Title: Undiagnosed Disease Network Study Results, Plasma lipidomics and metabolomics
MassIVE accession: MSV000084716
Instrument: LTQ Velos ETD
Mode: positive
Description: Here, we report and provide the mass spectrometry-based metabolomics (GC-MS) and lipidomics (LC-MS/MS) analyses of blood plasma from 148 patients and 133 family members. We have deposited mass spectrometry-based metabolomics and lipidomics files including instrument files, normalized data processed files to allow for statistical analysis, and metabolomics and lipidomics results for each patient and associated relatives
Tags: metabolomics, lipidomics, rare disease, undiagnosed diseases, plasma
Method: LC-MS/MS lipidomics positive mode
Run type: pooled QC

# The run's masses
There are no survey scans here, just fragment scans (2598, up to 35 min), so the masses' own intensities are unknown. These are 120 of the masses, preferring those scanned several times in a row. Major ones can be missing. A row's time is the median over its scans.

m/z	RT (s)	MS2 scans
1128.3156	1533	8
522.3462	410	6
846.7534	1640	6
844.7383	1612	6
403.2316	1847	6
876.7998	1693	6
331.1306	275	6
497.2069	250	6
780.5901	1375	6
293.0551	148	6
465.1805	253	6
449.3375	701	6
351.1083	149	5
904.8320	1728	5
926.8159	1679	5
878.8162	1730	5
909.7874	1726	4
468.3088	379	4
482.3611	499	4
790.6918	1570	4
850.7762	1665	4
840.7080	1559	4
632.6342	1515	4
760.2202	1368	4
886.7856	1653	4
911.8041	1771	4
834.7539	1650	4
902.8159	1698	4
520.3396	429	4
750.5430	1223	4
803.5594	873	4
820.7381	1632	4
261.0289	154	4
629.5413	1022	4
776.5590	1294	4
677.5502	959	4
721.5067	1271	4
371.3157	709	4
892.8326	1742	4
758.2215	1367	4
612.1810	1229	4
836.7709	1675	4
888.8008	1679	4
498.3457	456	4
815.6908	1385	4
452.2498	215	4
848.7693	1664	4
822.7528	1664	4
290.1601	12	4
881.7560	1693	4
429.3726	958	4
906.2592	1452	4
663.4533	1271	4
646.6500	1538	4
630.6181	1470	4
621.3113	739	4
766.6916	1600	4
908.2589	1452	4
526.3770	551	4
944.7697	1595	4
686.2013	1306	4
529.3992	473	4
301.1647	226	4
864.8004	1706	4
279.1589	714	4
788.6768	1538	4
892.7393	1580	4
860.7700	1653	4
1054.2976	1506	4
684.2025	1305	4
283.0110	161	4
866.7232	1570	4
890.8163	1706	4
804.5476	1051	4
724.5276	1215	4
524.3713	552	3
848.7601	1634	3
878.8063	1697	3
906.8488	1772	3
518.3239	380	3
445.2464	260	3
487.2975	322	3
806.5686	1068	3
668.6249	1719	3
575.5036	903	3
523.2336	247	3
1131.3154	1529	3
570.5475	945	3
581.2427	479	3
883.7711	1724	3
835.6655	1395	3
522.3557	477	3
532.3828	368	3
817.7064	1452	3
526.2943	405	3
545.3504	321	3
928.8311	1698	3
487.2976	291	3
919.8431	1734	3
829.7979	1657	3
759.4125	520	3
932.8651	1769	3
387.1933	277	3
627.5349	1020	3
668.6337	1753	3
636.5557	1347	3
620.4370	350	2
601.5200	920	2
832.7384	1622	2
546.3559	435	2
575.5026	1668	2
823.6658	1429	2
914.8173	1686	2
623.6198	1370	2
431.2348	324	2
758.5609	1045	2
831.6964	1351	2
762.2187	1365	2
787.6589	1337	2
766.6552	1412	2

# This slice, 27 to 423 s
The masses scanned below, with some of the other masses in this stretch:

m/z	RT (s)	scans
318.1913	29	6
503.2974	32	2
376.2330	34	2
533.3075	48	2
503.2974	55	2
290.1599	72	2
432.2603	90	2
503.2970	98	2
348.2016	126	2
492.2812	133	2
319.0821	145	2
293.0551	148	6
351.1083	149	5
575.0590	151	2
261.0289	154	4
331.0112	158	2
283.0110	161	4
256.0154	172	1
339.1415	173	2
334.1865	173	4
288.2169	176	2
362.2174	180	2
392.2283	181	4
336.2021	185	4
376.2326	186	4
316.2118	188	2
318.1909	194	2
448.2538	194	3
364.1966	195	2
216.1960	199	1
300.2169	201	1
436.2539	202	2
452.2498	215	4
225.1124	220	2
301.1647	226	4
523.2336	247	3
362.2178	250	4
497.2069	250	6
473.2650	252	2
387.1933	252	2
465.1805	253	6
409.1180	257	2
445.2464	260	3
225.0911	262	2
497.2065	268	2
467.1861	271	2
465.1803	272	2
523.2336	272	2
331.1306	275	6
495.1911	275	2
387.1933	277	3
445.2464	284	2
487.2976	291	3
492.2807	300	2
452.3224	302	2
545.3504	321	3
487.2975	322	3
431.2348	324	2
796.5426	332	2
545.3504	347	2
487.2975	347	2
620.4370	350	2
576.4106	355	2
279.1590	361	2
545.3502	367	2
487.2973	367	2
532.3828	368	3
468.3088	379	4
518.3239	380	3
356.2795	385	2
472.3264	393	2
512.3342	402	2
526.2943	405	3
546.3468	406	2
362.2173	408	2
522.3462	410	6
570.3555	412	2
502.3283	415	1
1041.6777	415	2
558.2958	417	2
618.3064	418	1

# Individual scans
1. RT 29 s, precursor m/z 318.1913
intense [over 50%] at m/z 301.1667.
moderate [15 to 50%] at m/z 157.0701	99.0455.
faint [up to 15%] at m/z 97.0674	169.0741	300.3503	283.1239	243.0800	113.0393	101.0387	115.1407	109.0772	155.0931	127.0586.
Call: Composition C15H28NO6+; not identified further. This scan alone may not settle the call.

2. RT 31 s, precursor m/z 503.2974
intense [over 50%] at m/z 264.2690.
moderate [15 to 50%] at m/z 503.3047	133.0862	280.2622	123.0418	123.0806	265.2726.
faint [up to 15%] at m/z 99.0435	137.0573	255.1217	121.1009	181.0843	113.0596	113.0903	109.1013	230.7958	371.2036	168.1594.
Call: Tentative composition C27H44NaO7+. This scan alone may not settle the call.

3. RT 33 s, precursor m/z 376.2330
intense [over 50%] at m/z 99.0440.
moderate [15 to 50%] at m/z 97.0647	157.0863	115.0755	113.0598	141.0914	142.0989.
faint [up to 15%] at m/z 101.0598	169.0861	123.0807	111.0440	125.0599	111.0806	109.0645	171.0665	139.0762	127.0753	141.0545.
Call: Low-mass fragments fit 157.0863 C8H13O3+, 115.0755 C6H11O2+, 113.0598 C6H9O2+, 99.0440 C5H7O2+, 97.0647 C6H9O+. Ranked ion formulas (unconfirmed): C18H34NO7+, score 0.84.

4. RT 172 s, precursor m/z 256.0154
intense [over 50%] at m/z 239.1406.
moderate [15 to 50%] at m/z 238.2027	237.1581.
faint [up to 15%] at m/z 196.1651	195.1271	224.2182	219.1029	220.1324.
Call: Tentative composition C9H8Cl2N5+. Some main peaks are unassigned, so the spectrum may be mixed.

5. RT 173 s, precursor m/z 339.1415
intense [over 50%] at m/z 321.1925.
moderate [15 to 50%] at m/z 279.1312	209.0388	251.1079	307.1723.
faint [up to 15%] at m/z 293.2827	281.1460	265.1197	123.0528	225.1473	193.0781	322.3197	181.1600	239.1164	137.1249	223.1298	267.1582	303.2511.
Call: Tentative composition C15H24NaO7+. This ion alone may not settle the call.

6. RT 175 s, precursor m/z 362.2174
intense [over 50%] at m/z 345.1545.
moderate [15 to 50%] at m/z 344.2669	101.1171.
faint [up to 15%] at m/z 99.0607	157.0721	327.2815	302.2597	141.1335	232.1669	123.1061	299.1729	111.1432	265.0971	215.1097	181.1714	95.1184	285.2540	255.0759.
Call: Tentative composition C17H32NO7+. This scan alone may not settle the call.

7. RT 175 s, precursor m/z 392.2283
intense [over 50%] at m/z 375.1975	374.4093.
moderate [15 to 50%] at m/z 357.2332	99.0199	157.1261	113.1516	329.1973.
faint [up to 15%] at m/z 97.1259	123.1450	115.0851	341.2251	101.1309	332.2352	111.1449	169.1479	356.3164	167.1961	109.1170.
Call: Not annotated.

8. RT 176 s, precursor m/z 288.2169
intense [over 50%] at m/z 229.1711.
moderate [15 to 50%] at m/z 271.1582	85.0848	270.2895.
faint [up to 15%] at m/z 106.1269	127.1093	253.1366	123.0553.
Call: Tentative composition C15H30NO4+. This scan alone may not settle the call.

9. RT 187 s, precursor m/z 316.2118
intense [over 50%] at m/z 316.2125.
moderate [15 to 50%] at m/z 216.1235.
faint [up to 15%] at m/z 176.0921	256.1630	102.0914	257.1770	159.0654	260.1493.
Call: Likely formula C16H29NO5 ([M+H]+, ion C16H30NO5+). Confidence 0.77.
Structure candidates for C16H29NO5 [M+H]+, most likely first:
  COC(=O)CCC(=O)OCCN1C(C)(C)CC(O)CC1(C)C, p=0.37
  C=C(CC(=O)OC)OOCCN1C(C)(C)CC(O)CC1(C)C, p=0.17
  not listed, p=0.46

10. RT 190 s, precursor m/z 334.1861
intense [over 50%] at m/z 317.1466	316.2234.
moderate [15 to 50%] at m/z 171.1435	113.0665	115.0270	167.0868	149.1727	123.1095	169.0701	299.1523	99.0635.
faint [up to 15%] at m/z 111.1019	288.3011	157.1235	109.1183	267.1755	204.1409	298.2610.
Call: Composition C15H28NO7+; not identified further. This scan alone may not settle the call.

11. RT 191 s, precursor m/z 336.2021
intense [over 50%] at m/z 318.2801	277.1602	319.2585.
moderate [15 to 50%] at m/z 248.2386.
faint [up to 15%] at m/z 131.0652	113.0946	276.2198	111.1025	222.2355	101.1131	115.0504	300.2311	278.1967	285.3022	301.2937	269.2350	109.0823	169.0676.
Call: Tentative composition C15H30NO7+. This ion alone may not settle the call.

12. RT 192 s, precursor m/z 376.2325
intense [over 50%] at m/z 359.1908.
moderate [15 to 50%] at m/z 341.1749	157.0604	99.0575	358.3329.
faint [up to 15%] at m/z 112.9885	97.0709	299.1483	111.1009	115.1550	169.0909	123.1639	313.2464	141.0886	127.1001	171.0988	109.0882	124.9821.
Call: Tentative composition C18H34NO7+. This scan alone may not settle the call.

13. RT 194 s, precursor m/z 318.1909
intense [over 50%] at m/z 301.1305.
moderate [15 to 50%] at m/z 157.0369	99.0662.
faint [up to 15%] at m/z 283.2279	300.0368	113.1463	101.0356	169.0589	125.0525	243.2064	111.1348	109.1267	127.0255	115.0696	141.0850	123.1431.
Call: Composition C15H28NO6+; not identified further. This scan alone may not settle the call. Some main peaks are unassigned, so the spectrum may be mixed.

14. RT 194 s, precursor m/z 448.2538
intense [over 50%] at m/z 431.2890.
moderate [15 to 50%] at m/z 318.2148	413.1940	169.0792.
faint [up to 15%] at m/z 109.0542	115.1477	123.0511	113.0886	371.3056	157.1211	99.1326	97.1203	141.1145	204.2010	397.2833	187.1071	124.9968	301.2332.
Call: Tentative composition C21H38NO9+. This scan alone may not settle the call. Some main peaks are unassigned, so the spectrum may be mixed.

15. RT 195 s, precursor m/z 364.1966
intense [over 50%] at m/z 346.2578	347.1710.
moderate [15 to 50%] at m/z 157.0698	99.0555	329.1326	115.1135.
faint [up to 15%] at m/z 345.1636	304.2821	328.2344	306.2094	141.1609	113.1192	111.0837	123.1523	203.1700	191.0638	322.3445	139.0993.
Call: Mass differences fit NH3 to 347.1710. Low-mass fragments fit 99.0555 C4H7N2O+.

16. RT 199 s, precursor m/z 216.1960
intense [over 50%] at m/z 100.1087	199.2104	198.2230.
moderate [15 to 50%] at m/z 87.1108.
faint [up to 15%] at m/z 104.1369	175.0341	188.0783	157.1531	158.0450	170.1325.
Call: Tentative composition C12H26NO2+. This scan alone may not settle the call.

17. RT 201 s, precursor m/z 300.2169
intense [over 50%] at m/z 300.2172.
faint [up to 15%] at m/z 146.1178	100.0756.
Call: Tentative composition C16H30NO4+. Confidence 0.72.

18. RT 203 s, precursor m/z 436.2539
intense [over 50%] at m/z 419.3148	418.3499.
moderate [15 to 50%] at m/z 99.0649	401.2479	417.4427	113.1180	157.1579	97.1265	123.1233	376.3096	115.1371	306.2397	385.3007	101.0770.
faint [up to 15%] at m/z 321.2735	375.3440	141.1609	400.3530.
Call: Tentative composition C20H38NO9+. This scan alone may not settle the call.

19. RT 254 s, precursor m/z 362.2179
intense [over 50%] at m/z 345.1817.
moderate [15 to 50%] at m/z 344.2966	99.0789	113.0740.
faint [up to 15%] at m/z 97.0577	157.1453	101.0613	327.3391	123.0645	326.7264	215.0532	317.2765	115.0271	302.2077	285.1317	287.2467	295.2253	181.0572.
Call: Composition C17H32NO7+; not identified further. This scan alone may not settle the call. Some main peaks are unassigned, so the spectrum may be mixed.

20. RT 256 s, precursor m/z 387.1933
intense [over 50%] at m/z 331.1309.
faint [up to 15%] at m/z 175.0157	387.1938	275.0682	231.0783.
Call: Mass differences fit C4H8 to 331.1309. Ranked ion formulas (unconfirmed): C19H32O6P+, score 0.56.

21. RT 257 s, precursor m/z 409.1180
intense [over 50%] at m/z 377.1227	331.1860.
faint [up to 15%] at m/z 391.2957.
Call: Reads as metal adduct ion. This scan alone may not settle the call. Confidence 0.79.

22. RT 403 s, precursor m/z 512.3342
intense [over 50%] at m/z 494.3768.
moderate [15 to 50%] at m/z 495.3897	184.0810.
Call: Composition C24H51NO8P+; not identified further. This scan alone may not settle the call. Some main peaks are unassigned, so the spectrum may be mixed.

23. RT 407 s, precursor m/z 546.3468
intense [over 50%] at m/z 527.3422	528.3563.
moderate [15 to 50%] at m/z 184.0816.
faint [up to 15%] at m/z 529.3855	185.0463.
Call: Composition C28H51NO7P+; not identified further. What was isolated is the M+2 isotope of that ion.

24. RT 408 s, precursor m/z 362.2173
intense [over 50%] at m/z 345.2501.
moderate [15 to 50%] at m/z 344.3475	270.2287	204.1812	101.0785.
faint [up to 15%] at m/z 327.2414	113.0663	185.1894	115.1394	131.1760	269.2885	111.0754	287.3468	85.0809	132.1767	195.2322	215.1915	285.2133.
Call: Tentative composition C17H32NO7+. This scan alone may not settle the call.

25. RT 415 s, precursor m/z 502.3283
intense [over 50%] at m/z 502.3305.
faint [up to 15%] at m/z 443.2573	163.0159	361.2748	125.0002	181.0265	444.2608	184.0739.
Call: Tentative composition C26H49NO6P+. Confidence 0.88.

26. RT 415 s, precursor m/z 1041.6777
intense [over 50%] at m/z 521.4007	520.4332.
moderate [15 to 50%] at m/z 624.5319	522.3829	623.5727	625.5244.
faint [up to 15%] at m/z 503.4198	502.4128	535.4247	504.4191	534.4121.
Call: Tentative composition C52H101N2O14P2+. What was isolated is the M+2 isotope of that ion.

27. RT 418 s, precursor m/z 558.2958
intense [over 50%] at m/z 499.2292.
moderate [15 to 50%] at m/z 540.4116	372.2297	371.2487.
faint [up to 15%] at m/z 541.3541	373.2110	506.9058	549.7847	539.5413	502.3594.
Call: Composition C26H50KNO7P+; not identified further. This ion alone may not settle the call. Some main peaks are unassigned, so the spectrum may be mixed.

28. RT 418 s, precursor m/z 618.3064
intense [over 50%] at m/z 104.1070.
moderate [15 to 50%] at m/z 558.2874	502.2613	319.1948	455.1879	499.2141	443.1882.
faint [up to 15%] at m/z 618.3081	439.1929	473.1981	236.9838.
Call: Mass differences fit C2H4O2 to 558.2874. Low-mass fragments fit 104.1070 C5H14NO+.

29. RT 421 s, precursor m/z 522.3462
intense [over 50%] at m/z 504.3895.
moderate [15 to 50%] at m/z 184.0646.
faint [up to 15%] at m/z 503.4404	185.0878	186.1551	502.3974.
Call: Composition C26H51NO7P+; not identified further. What was isolated is the M+2 isotope of that ion.

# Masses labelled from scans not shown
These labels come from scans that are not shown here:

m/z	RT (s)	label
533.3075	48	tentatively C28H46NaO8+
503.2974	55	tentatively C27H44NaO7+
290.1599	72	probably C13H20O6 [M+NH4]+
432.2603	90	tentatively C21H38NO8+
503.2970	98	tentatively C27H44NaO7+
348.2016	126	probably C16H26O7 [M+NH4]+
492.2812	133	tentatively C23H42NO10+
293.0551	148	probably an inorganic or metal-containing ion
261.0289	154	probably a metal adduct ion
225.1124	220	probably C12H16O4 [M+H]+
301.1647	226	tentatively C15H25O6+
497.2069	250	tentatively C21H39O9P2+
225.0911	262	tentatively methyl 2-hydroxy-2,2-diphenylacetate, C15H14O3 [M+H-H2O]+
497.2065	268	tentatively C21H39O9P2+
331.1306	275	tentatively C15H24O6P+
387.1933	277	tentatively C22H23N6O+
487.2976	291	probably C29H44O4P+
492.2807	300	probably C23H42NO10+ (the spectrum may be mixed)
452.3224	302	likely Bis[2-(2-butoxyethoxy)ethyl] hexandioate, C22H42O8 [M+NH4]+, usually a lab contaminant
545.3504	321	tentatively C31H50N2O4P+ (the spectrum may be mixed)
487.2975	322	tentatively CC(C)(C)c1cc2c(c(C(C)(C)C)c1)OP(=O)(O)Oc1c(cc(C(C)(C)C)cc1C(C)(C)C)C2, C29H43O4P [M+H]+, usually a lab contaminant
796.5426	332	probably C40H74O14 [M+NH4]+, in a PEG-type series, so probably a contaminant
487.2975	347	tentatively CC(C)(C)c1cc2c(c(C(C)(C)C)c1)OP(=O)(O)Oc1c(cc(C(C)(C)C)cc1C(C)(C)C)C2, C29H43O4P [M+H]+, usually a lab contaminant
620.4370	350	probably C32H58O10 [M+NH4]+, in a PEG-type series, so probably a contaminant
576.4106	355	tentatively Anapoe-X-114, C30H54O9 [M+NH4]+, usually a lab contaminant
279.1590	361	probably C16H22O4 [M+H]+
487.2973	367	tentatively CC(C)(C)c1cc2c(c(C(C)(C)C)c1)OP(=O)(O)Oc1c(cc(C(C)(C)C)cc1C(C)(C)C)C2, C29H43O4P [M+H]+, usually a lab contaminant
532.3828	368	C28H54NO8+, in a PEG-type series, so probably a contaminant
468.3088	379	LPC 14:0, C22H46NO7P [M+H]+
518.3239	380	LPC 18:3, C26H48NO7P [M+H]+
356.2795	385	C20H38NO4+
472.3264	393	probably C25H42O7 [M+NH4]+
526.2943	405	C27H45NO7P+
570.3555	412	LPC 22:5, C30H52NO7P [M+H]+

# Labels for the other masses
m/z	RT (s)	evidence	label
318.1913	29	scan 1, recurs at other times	probably C15H28NO6+ (perhaps background, or a peak's tail)
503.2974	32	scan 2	tentatively C27H44NaO7+
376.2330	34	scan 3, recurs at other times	unknown (perhaps background, or a peak's tail)
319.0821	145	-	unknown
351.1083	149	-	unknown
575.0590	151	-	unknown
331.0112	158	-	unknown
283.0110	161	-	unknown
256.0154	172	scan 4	tentatively C9H8Cl2N5+ (the spectrum may be mixed)
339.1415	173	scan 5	tentatively C15H24NaO7+
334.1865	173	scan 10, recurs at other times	probably C15H28NO7+ (perhaps background, or a peak's tail)
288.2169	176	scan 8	tentatively C15H30NO4+
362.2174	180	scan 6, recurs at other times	tentatively C17H32NO7+ (perhaps background, or a peak's tail)
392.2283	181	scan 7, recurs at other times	unknown (perhaps background, or a peak's tail)
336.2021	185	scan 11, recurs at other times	tentatively C15H30NO7+ (perhaps background, or a peak's tail)
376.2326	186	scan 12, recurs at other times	tentatively C18H34NO7+ (perhaps background, or a peak's tail)
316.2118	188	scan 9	probably C16H29NO5 [M+H]+
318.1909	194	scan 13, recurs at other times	probably C15H28NO6+ (the spectrum may be mixed) (perhaps background, or a peak's tail)
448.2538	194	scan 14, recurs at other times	tentatively C21H38NO9+ (the spectrum may be mixed) (perhaps background, or a peak's tail)
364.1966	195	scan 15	unknown
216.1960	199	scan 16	tentatively C12H26NO2+
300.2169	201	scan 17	tentatively C16H30NO4+
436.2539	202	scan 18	tentatively C20H38NO9+
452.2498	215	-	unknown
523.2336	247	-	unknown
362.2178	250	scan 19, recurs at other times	probably C17H32NO7+ (the spectrum may be mixed) (perhaps background, or a peak's tail)
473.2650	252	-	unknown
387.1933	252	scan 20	unknown
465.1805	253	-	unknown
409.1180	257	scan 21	probably a metal adduct ion
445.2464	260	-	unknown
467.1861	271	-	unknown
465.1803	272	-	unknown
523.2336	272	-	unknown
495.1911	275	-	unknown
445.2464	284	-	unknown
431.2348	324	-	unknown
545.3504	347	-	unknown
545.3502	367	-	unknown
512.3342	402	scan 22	probably C24H51NO8P+ (the spectrum may be mixed)
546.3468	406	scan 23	perhaps an isotope peak of C28H51NO7P+
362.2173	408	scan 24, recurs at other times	tentatively C17H32NO7+ (perhaps background, or a peak's tail)
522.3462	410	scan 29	perhaps an isotope peak of C26H51NO7P+
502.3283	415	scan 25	tentatively C26H49NO6P+
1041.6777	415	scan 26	perhaps an isotope peak of C52H101N2O14P2+
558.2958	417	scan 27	probably C26H50KNO7P+ (the spectrum may be mixed)
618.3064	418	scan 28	unknown